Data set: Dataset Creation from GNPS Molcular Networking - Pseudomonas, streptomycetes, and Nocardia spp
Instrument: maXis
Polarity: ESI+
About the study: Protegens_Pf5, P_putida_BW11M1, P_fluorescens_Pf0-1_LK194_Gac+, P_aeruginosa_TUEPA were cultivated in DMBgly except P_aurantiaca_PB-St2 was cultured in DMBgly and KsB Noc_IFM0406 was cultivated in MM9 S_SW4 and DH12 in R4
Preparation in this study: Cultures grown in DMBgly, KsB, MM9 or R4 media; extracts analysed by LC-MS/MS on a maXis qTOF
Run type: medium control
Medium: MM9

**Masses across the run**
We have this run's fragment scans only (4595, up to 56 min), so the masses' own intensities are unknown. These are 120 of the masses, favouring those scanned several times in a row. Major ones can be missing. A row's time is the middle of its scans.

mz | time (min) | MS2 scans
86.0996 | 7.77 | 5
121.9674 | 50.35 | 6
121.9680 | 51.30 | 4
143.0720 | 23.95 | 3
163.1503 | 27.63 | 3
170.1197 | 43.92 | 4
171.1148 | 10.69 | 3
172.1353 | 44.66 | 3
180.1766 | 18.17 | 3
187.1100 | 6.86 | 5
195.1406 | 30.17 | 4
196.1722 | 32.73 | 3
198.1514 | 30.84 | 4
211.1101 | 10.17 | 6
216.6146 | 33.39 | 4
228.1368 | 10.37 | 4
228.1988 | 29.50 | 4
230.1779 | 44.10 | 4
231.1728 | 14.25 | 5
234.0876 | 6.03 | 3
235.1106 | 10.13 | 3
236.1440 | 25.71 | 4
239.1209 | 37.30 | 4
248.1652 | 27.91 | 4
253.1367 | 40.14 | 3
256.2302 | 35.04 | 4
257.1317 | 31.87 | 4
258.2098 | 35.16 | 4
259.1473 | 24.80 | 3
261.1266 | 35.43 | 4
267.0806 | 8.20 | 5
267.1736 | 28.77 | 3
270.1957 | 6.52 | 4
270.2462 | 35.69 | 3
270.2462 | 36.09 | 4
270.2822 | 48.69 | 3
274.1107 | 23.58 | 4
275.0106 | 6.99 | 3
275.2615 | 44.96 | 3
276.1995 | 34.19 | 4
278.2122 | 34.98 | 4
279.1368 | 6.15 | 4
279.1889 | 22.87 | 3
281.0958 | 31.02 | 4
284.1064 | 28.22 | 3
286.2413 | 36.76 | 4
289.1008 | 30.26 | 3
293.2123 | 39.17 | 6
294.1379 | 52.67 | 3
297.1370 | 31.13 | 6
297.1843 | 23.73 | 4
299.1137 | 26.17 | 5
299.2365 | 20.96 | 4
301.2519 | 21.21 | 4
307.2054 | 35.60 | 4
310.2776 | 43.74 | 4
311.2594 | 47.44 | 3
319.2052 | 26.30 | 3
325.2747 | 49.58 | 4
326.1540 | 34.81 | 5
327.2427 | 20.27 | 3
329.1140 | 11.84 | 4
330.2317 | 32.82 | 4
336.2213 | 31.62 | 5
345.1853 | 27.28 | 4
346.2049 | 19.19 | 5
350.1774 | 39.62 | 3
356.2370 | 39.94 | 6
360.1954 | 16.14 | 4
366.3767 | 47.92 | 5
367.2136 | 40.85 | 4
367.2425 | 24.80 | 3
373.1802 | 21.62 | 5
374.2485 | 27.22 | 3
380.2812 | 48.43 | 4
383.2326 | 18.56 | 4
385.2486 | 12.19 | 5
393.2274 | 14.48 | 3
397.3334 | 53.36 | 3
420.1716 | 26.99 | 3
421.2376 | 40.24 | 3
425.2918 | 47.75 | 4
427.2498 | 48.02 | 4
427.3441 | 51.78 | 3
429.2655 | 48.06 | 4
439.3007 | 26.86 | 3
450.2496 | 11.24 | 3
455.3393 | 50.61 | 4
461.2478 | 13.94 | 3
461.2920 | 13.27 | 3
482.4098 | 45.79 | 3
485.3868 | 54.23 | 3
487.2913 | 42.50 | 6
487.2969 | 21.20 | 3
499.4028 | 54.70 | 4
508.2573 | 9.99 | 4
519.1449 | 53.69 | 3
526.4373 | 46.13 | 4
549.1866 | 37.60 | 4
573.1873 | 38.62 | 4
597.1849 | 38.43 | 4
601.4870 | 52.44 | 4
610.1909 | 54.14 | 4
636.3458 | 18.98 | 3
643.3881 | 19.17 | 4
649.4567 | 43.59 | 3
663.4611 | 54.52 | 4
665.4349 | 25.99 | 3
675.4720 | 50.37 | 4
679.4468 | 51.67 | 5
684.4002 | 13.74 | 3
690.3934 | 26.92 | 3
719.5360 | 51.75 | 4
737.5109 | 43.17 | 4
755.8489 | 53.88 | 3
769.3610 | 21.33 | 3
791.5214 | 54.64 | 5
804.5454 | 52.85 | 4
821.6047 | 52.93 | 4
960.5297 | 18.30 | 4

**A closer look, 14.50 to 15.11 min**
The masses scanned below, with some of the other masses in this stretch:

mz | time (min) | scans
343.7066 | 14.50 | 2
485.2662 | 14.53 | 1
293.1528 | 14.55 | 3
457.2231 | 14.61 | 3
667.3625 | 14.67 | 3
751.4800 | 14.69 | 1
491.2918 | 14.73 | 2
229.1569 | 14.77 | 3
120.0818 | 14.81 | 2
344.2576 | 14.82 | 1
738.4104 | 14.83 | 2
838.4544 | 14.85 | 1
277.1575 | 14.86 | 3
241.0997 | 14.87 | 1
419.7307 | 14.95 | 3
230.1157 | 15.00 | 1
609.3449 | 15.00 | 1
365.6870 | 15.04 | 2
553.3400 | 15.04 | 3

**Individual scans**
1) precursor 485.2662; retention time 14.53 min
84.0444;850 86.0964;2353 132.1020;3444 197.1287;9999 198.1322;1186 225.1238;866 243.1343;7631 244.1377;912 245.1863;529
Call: Best ion formula, uncertain: C22H37N4O8+. Class: Carboxylic acids and derivatives.
Annotated peaks:
  84.0444 = C4H6NO+
  86.0964 = C5H12N+
  132.1020 = C6H14NO2+
  197.1287 = C10H17N2O2+
  225.1238 = C11H17N2O3+
  243.1343 = C11H19N2O4+
  245.1863 = C12H25N2O3+

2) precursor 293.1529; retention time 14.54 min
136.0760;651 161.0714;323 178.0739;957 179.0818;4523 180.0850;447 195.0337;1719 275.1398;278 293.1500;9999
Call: Best ion formula, uncertain: C15H21N2O4+.
Annotated peaks:
  136.0760 = C8H10NO+
  161.0714 = C9H9N2O+
  178.0739 = C9H10N2O2+•
  179.0818 = C9H11N2O2+
  275.1398 = C15H19N2O3+
  293.1500 = C15H21N2O4+ precursor

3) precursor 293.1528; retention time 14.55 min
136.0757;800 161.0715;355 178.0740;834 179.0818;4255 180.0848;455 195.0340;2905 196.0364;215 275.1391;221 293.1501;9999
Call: Best ion formula, uncertain: C15H21N2O4+.
Annotated peaks:
  136.0757 = C8H10NO+
  161.0715 = C9H9N2O+
  178.0740 = C9H10N2O2+•
  179.0818 = C9H11N2O2+
  275.1391 = C15H19N2O3+
  293.1501 = C15H21N2O4+ precursor

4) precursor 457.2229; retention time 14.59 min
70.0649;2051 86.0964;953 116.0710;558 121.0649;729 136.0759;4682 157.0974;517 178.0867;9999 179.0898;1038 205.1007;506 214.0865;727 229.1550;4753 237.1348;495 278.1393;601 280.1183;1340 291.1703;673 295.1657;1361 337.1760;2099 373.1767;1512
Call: Ion C21H33N2O9+, likely [M+H]+ of C21H32N2O9; structure open. Class: Carboxylic acids and derivatives.
Annotated peaks:
  70.0649 = C4H8N+
  86.0964 = C5H12N+
  116.0710 = C5H10NO2+
  121.0649 = C8H9O+
  136.0759 = C8H10NO+
  157.0974 = C7H13N2O2+
  178.0867 = C10H12NO2+
  205.1007 = C16H13+
  214.0865 = C13H12NO2+
  229.1550 = C11H21N2O3+
  278.1393 = C15H20NO4+
  280.1183 = C14H18NO5+
  291.1703 = C16H23N2O3+
  295.1657 = C15H23N2O4+
  337.1760 = C17H25N2O5+
  373.1767 = C20H25N2O5+

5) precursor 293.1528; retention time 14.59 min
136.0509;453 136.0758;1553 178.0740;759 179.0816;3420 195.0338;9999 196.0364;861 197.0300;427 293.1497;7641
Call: Best ion formula, uncertain: C15H21N2O4+.

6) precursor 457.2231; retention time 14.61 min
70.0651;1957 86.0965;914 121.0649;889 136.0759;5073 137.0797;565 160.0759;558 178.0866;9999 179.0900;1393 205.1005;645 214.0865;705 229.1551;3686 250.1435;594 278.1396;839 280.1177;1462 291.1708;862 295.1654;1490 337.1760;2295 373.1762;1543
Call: Ion C21H33N2O9+, likely [M+H]+ of C21H32N2O9; structure open. Class: Carboxylic acids and derivatives.
Annotated peaks:
  70.0651 = C4H8N+
  86.0965 = C5H12N+
  121.0649 = C8H9O+
  136.0759 = C8H10NO+
  160.0759 = C10H10NO+
  178.0866 = C10H12NO2+
  205.1005 = C16H13+
  214.0865 = C13H12NO2+
  229.1551 = C11H21N2O3+
  250.1435 = C14H20NO3+
  278.1396 = C15H20NO4+
  280.1177 = C14H18NO5+
  291.1708 = C16H23N2O3+
  295.1654 = C15H23N2O4+
  337.1760 = C17H25N2O5+
  373.1762 = C20H25N2O5+

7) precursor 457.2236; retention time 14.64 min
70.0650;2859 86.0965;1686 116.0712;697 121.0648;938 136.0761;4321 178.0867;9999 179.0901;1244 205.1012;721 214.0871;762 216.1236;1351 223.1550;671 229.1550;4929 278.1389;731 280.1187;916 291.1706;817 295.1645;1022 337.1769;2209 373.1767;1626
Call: Ion C21H33N2O9+, likely [M+H]+ of C21H32N2O9; structure open. Class: Carboxylic acids and derivatives.
Annotated peaks:
  70.0650 = C4H8N+
  86.0965 = C5H12N+
  116.0712 = C5H10NO2+
  121.0648 = C8H9O+
  136.0761 = C8H10NO+
  178.0867 = C10H12NO2+
  205.1012 = C16H13+
  214.0871 = C13H12NO2+
  216.1236 = C10H18NO4+
  223.1550 = C10H23O5+
  229.1550 = C11H21N2O3+
  278.1389 = C15H20NO4+
  280.1187 = C14H18NO5+
  291.1706 = C16H23N2O3+
  295.1645 = C15H23N2O4+
  337.1769 = C17H25N2O5+
  373.1767 = C20H25N2O5+

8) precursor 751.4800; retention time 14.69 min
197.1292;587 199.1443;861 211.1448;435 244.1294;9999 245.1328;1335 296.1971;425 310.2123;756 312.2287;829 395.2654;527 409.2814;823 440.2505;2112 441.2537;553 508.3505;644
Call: Ion C36H63N8O9+, likely [M+H]+ of C36H62N8O9; structure open. Class: Carboxylic acids and derivatives.
Annotated peaks:
  197.1292 = C10H17N2O2+
  199.1443 = C10H19N2O2+
  211.1448 = C11H19N2O2+
  244.1294 = C10H18N3O4+
  296.1971 = C15H26N3O3+
  310.2123 = C16H28N3O3+
  312.2287 = C16H30N3O3+
  440.2505 = C20H34N5O6+

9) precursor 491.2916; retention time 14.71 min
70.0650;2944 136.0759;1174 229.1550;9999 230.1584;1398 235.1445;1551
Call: Ion formula C25H39N4O6+; adduct and structure open. Class: Carboxylic acids and derivatives.
Annotated peaks:
  70.0650 = C4H8N+
  136.0759 = C8H10NO+
  229.1550 = C11H21N2O3+
  235.1445 = C13H19N2O2+

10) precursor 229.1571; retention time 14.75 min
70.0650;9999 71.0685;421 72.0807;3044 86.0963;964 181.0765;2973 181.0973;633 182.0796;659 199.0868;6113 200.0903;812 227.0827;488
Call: Ion formula C11H21N2O3+; adduct and structure open. Class: Carboxylic acids and derivatives. Possibly formed in the source.
Annotated peaks:
  70.0650 = C4H8N+
  72.0807 = C4H10N+
  86.0963 = C5H12N+
  181.0973 = C9H13N2O2+

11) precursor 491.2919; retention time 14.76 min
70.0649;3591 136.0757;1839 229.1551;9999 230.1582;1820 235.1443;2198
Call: Ion formula C25H39N4O6+; adduct and structure open. Class: Carboxylic acids and derivatives.
Annotated peaks:
  70.0649 = C4H8N+
  136.0757 = C8H10NO+
  229.1551 = C11H21N2O3+
  235.1443 = C13H19N2O2+

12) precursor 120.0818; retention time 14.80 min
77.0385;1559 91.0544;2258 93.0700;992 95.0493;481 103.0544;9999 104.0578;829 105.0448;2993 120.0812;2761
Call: Ion formula C8H10N+; adduct and structure open. Possibly formed in the source.
Annotated peaks:
  77.0385 = C6H5+
  91.0544 = C7H7+
  93.0700 = C7H9+
  103.0544 = C8H7+
  120.0812 = C8H10N+ precursor

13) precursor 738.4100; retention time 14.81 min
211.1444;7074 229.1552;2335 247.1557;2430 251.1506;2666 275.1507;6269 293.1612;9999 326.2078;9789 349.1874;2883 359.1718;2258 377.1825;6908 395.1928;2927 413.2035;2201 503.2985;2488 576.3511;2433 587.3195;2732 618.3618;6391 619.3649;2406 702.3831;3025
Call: Ion C34H56N7O11+, likely [M+H]+ of C34H55N7O11; structure open.
Annotated peaks:
  211.1444 = C11H19N2O2+
  229.1552 = C11H21N2O3+
  247.1557 = C13H19N4O+
  251.1506 = C12H19N4O2+
  275.1507 = C14H19N4O2+
  293.1612 = C14H21N4O3+
  326.2078 = C16H28N3O4+
  576.3511 = C28H46N7O6+
  702.3831 = C34H52N7O9+

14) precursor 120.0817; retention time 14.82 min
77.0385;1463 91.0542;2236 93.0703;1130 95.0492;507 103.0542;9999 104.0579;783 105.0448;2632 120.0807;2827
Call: Ion formula C8H10N+; adduct and structure open. Possibly formed in the source.
Annotated peaks:
  77.0385 = C6H5+
  91.0542 = C7H7+
  93.0703 = C7H9+
  103.0542 = C8H7+
  120.0807 = C8H10N+ precursor

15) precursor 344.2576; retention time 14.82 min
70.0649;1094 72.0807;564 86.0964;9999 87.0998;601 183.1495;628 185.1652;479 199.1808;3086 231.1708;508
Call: Ion C17H34N3O4+, likely [M+H]+ of C17H33N3O4; structure open.
Candidates for C17H33N3O4 [M+H]+, with the chance of each:
  Ile-Ile-Val, CCC(C)C(N)C(=O)NC(C(=O)NC(C(=O)O)C(C)C)C(C)CC (0.08)
  Leu-Ile-Val, CCC(C)C(NC(=O)C(N)CC(C)C)C(=O)NC(C(=O)O)C(C)C (0.07)
  Ile-Leu-Val, CCC(C)C(N)C(=O)NC(CC(C)C)C(=O)NC(C(=O)O)C(C)C (0.06)
  Leu-Leu-Val, CC(C)CC(N)C(=O)NC(CC(C)C)C(=O)NC(C(=O)O)C(C)C (0.04)
  something else (0.75)
Annotated peaks:
  70.0649 = C4H8N+
  72.0807 = C4H10N+
  86.0964 = C5H12N+
  183.1495 = C10H19N2O+
  185.1652 = C10H21N2O+
  199.1808 = C11H23N2O+
  231.1708 = C11H23N2O3+

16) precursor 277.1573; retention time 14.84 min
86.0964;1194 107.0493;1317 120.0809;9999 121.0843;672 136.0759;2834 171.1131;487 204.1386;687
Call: [M+H]+ of C15H20N2O3; a weak lead is Cyclo(Tyr-Leu), CC(C)CC1NC(=O)C(Cc2ccc(O)cc2)NC1=O or something close to it. Class: Carboxylic acids and derivatives.
Candidates for C15H20N2O3 [M+H]+, with the chance of each:
  Cyclo(Tyr-Leu), CC(C)CC1NC(=O)C(Cc2ccc(O)cc2)NC1=O (0.50)
  CCC(C)C1NC(=O)C(Cc2ccc(O)cc2)NC1=O (0.09)
  something else (0.41)
Annotated peaks:
  86.0964 = C5H12N+
  107.0493 = C7H7O+
  120.0809 = C8H10N+
  136.0759 = C8H10NO+
  171.1131 = C8H15N2O2+
  204.1386 = C13H18NO+

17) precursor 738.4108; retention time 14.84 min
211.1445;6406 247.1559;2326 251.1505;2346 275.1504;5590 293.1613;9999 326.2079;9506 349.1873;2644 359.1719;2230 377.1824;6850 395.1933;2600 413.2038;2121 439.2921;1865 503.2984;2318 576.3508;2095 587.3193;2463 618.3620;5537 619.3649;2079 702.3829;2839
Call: Ion C34H56N7O11+, likely [M+H]+ of C34H55N7O11; structure open.
Annotated peaks:
  211.1445 = C11H19N2O2+
  247.1559 = C13H19N4O+
  251.1505 = C12H19N4O2+
  275.1504 = C14H19N4O2+
  293.1613 = C14H21N4O3+
  395.1933 = C18H27N4O6+
  576.3508 = C28H46N7O6+
  702.3829 = C34H52N7O9+

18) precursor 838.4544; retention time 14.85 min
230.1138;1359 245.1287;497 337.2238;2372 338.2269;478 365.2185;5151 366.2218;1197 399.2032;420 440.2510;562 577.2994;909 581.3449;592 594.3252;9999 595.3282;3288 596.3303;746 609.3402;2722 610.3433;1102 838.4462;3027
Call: [M+H]+ of C41H59N9O10; a weak lead is CCC(C)C(NC(=O)C1CCCN1C(=O)CNC(=O)C1CCCN1C(=O)C(Cc1ccccc1)NC(=O)C1CCCN1)C(=O)N1CCCC1C(=O)NC(CC(N)=O)C(=O)O or something close to it. Class: Peptidomimetics.
Candidates for C41H59N9O10 [M+H]+, with the chance of each:
  CCC(C)C(NC(=O)C1CCCN1C(=O)CNC(=O)C1CCCN1C(=O)C(Cc1ccccc1)NC(=O)C1CCCN1)C(=O)N1CCCC1C(=O)NC(CC(N)=O)C(=O)O (0.32)
  CC(C)CC(NC(=O)C1CCCN1C(=O)CNC(=O)C1CCCN1C(=O)C(Cc1ccccc1)NC(=O)C1CCCN1)C(=O)N1CCCC1C(=O)NC(CC(N)=O)C(=O)O (in silico) (0.05)
  something else (0.63)
Annotated peaks:
  230.1138 = C9H16N3O4+
  245.1287 = C14H17N2O2+
  594.3252 = C27H44N7O8+
  838.4462 = C41H60N9O10+ precursor

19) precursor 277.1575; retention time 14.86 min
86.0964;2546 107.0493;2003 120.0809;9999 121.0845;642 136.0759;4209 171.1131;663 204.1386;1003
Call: [M+H]+ of C15H20N2O3; a weak lead is Cyclo(Tyr-Leu), CC(C)CC1NC(=O)C(Cc2ccc(O)cc2)NC1=O or something close to it. Class: Carboxylic acids and derivatives.
Candidates for C15H20N2O3 [M+H]+, with the chance of each:
  Cyclo(Tyr-Leu), CC(C)CC1NC(=O)C(Cc2ccc(O)cc2)NC1=O (0.49)
  CCC(C)C1NC(=O)C(Cc2ccc(O)cc2)NC1=O (0.09)
  something else (0.42)
Annotated peaks:
  86.0964 = C5H12N+
  107.0493 = C7H7O+
  120.0809 = C8H10N+
  136.0759 = C8H10NO+
  171.1131 = C8H15N2O2+
  204.1386 = C13H18NO+

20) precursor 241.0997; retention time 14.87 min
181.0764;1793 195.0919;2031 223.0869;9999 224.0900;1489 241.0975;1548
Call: Tentatively O=C(O)CCc1nccc2c1[nH]c1ccccc12 (C14H12N2O2, [M+H]+). Class: Harmala alkaloids.
Candidates for C14H12N2O2 [M+H]+, with the chance of each:
  O=C(O)CCc1nccc2c1[nH]c1ccccc12 (0.52)
  1-[3-(hydroxymethyl)-9H-pyrido[3,4-b]indol-1-yl]ethanone, CC(=O)c1nc(CO)cc2c1[nH]c1ccccc12 (0.08)
  3-(5H-pyrido[4,3-b]indol-6-yl)propanoic acid, O=C(O)CCc1cccc2c1[nH]c1ccncc12 (0.03)
  something else (0.37)
Annotated peaks:
  181.0764 = C12H9N2+
  195.0919 = C13H11N2+
  223.0869 = C14H11N2O+
  241.0975 = C14H13N2O2+ precursor

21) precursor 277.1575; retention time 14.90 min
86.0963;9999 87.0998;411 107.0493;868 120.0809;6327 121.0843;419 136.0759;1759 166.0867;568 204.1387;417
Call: Ion formula C15H21N2O3+; adduct and structure open. Class: Carboxylic acids and derivatives.
Candidates, with the chance of each:
  Cyclo(Tyr-Leu), CC(C)CC1NC(=O)C(Cc2ccc(O)cc2)NC1=O as [M+H]+ (0.21)
  CCC(C)C1NC(=O)C(Cc2ccc(O)cc2)NC1=O as [M+H]+ (0.21)
  H-Leu-Tyr-OH, CC(C)CC(N)C(=O)NC(Cc1ccc(O)cc1)C(=O)O as [M+H-H2O]+ (0.03)
  something else (0.55)
Annotated peaks:
  86.0963 = C5H12N+
  107.0493 = C7H7O+
  120.0809 = C8H10N+
  136.0759 = C8H10NO+
  166.0867 = C9H12NO2+
  204.1387 = C13H18NO+

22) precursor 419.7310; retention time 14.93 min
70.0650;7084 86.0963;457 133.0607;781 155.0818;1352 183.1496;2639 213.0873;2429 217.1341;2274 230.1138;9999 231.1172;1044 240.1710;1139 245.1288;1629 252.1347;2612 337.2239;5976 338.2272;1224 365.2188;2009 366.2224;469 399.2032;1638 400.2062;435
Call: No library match. Formula: undetermined. By mass alone: 155.0818 C7H11N2O2+, 70.0650 C4H8N+.

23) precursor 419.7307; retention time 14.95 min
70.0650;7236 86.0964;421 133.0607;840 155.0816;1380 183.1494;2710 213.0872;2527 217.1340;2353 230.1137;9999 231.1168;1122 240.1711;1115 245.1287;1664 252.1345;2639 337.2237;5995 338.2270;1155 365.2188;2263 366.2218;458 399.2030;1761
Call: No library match. Formula: undetermined. By mass alone: 155.0816 C7H11N2O2+, 70.0650 C4H8N+.

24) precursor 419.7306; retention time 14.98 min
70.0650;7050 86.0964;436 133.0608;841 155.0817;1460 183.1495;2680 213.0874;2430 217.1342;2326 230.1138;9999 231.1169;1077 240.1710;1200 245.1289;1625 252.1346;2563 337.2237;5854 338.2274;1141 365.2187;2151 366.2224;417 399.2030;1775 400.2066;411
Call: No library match. Formula: undetermined. By mass alone: 155.0817 C7H11N2O2+, 70.0650 C4H8N+.

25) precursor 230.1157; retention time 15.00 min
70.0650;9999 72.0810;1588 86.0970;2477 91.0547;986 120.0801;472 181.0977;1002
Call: Best ion formula, uncertain: C9H16N3O4+. Class: Carboxylic acids and derivatives.
Candidates for C9H15N3O4 [M+H]+, with the chance of each:
  prolylasparagine, NC(=O)CC(NC(=O)C1CCCN1)C(=O)O (0.07)
  Pro-Gly-Gly, O=C(O)CNC(=O)CNC(=O)C1CCCN1 (0.04)
  something else (0.89)
Annotated peaks:
  70.0650 = C4H8N+
  72.0810 = C4H10N+
  86.0970 = C5H12N+
  91.0547 = C7H7+
  120.0801 = C8H10N+

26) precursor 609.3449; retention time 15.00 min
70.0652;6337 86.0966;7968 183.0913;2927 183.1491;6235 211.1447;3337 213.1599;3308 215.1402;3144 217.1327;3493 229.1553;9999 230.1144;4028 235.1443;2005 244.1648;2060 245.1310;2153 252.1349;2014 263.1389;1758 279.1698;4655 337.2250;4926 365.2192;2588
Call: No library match. Formula: undetermined. By mass alone: 86.0966 C5H12N+, 70.0652 C4H8N+.

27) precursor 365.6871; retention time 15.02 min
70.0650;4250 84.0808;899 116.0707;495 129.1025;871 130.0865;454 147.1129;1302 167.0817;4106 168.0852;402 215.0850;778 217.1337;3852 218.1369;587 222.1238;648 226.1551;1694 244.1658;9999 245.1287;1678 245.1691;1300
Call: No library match. Formula: undetermined. By mass alone: 147.1129 C6H15N2O2+, 129.1025 C6H13N2O+, 84.0808 C5H10N+, 70.0650 C4H8N+.

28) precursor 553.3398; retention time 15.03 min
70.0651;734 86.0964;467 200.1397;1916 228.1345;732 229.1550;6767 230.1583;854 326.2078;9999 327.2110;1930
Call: [M+H]+ of C26H44N6O7; a weak lead is CCC(C)C(NC(=O)C(N)CC(N)=O)C(=O)N1CCCC1C(=O)N1CCCC1C(=O)NC(CC(C)C)C(=O)O or something close to it. Class: Polypeptides.
Annotated peaks:
  70.0651 = C4H8N+
  86.0964 = C5H12N+
  200.1397 = C9H18N3O2+
  228.1345 = C10H18N3O3+
  229.1550 = C11H21N2O3+
  326.2078 = C16H28N3O4+

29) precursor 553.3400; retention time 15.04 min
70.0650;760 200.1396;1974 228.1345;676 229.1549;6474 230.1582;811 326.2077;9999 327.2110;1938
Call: [M+H]+ of C26H44N6O7; a weak lead is CCC(C)C(NC(=O)C(N)CC(N)=O)C(=O)N1CCCC1C(=O)N1CCCC1C(=O)NC(CC(C)C)C(=O)O or something close to it. Class: Polypeptides.
Annotated peaks:
  70.0650 = C4H8N+
  200.1396 = C9H18N3O2+
  228.1345 = C10H18N3O3+
  229.1549 = C11H21N2O3+
  326.2077 = C16H28N3O4+

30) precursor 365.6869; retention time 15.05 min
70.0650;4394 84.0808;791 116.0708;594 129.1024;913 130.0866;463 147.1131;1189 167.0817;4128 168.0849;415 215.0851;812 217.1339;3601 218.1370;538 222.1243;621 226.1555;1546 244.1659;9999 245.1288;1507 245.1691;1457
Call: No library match. Formula: undetermined. By mass alone: 147.1131 C6H15N2O2+, 129.1024 C6H13N2O+, 116.0708 C5H10NO2+, 84.0808 C5H10N+, 70.0650 C4H8N+.

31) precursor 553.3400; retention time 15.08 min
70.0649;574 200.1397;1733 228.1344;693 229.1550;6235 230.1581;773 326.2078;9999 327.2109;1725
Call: [M+H]+ of C26H44N6O7; a weak lead is CCC(C)C(NC(=O)C(N)CC(N)=O)C(=O)N1CCCC1C(=O)N1CCCC1C(=O)NC(CC(C)C)C(=O)O or something close to it. Class: Polypeptides.
Annotated peaks:
  70.0649 = C4H8N+
  200.1397 = C9H18N3O2+
  228.1344 = C10H18N3O3+
  229.1550 = C11H21N2O3+
  326.2078 = C16H28N3O4+

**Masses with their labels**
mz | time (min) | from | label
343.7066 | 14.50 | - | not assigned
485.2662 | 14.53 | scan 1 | tentatively C22H37N4O8+
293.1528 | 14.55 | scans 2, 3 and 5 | tentatively C15H21N2O4+
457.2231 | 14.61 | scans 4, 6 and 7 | probably C21H32N2O9 [M+H]+
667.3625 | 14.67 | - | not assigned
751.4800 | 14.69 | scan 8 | probably C36H62N8O9 [M+H]+
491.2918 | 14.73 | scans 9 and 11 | C25H39N4O6+
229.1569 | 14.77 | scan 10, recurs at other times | C11H21N2O3+ (perhaps background, or a peak's tail)
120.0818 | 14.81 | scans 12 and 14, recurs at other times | C8H10N+ (perhaps background, or a peak's tail)
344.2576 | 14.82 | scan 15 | probably C17H33N3O4 [M+H]+
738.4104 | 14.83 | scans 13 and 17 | probably C34H55N7O11 [M+H]+
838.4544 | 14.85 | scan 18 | tentatively CCC(C)C(NC(=O)C1CCCN1C(=O)CNC(=O)C1CCCN1C(=O)C(Cc1ccccc1)NC(=O)C1CCCN1)C(=O)N1CCCC1C(=O)NC(CC(N)=O)C(=O)O or an isomer, C41H59N9O10 [M+H]+
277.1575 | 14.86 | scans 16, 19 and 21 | tentatively Cyclo(Tyr-Leu) or an isomer, C15H20N2O3 [M+H]+
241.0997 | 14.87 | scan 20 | tentatively O=C(O)CCc1nccc2c1[nH]c1ccccc12, C14H12N2O2 [M+H]+
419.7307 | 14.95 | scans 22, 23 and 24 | not assigned
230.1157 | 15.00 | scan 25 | tentatively C9H16N3O4+
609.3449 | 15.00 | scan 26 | not assigned
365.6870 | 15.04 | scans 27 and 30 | not assigned
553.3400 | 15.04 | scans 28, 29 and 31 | tentatively CCC(C)C(NC(=O)C(N)CC(N)=O)C(=O)N1CCCC1C(=O)N1CCCC1C(=O)NC(CC(C)C)C(=O)O or an isomer, C26H44N6O7 [M+H]+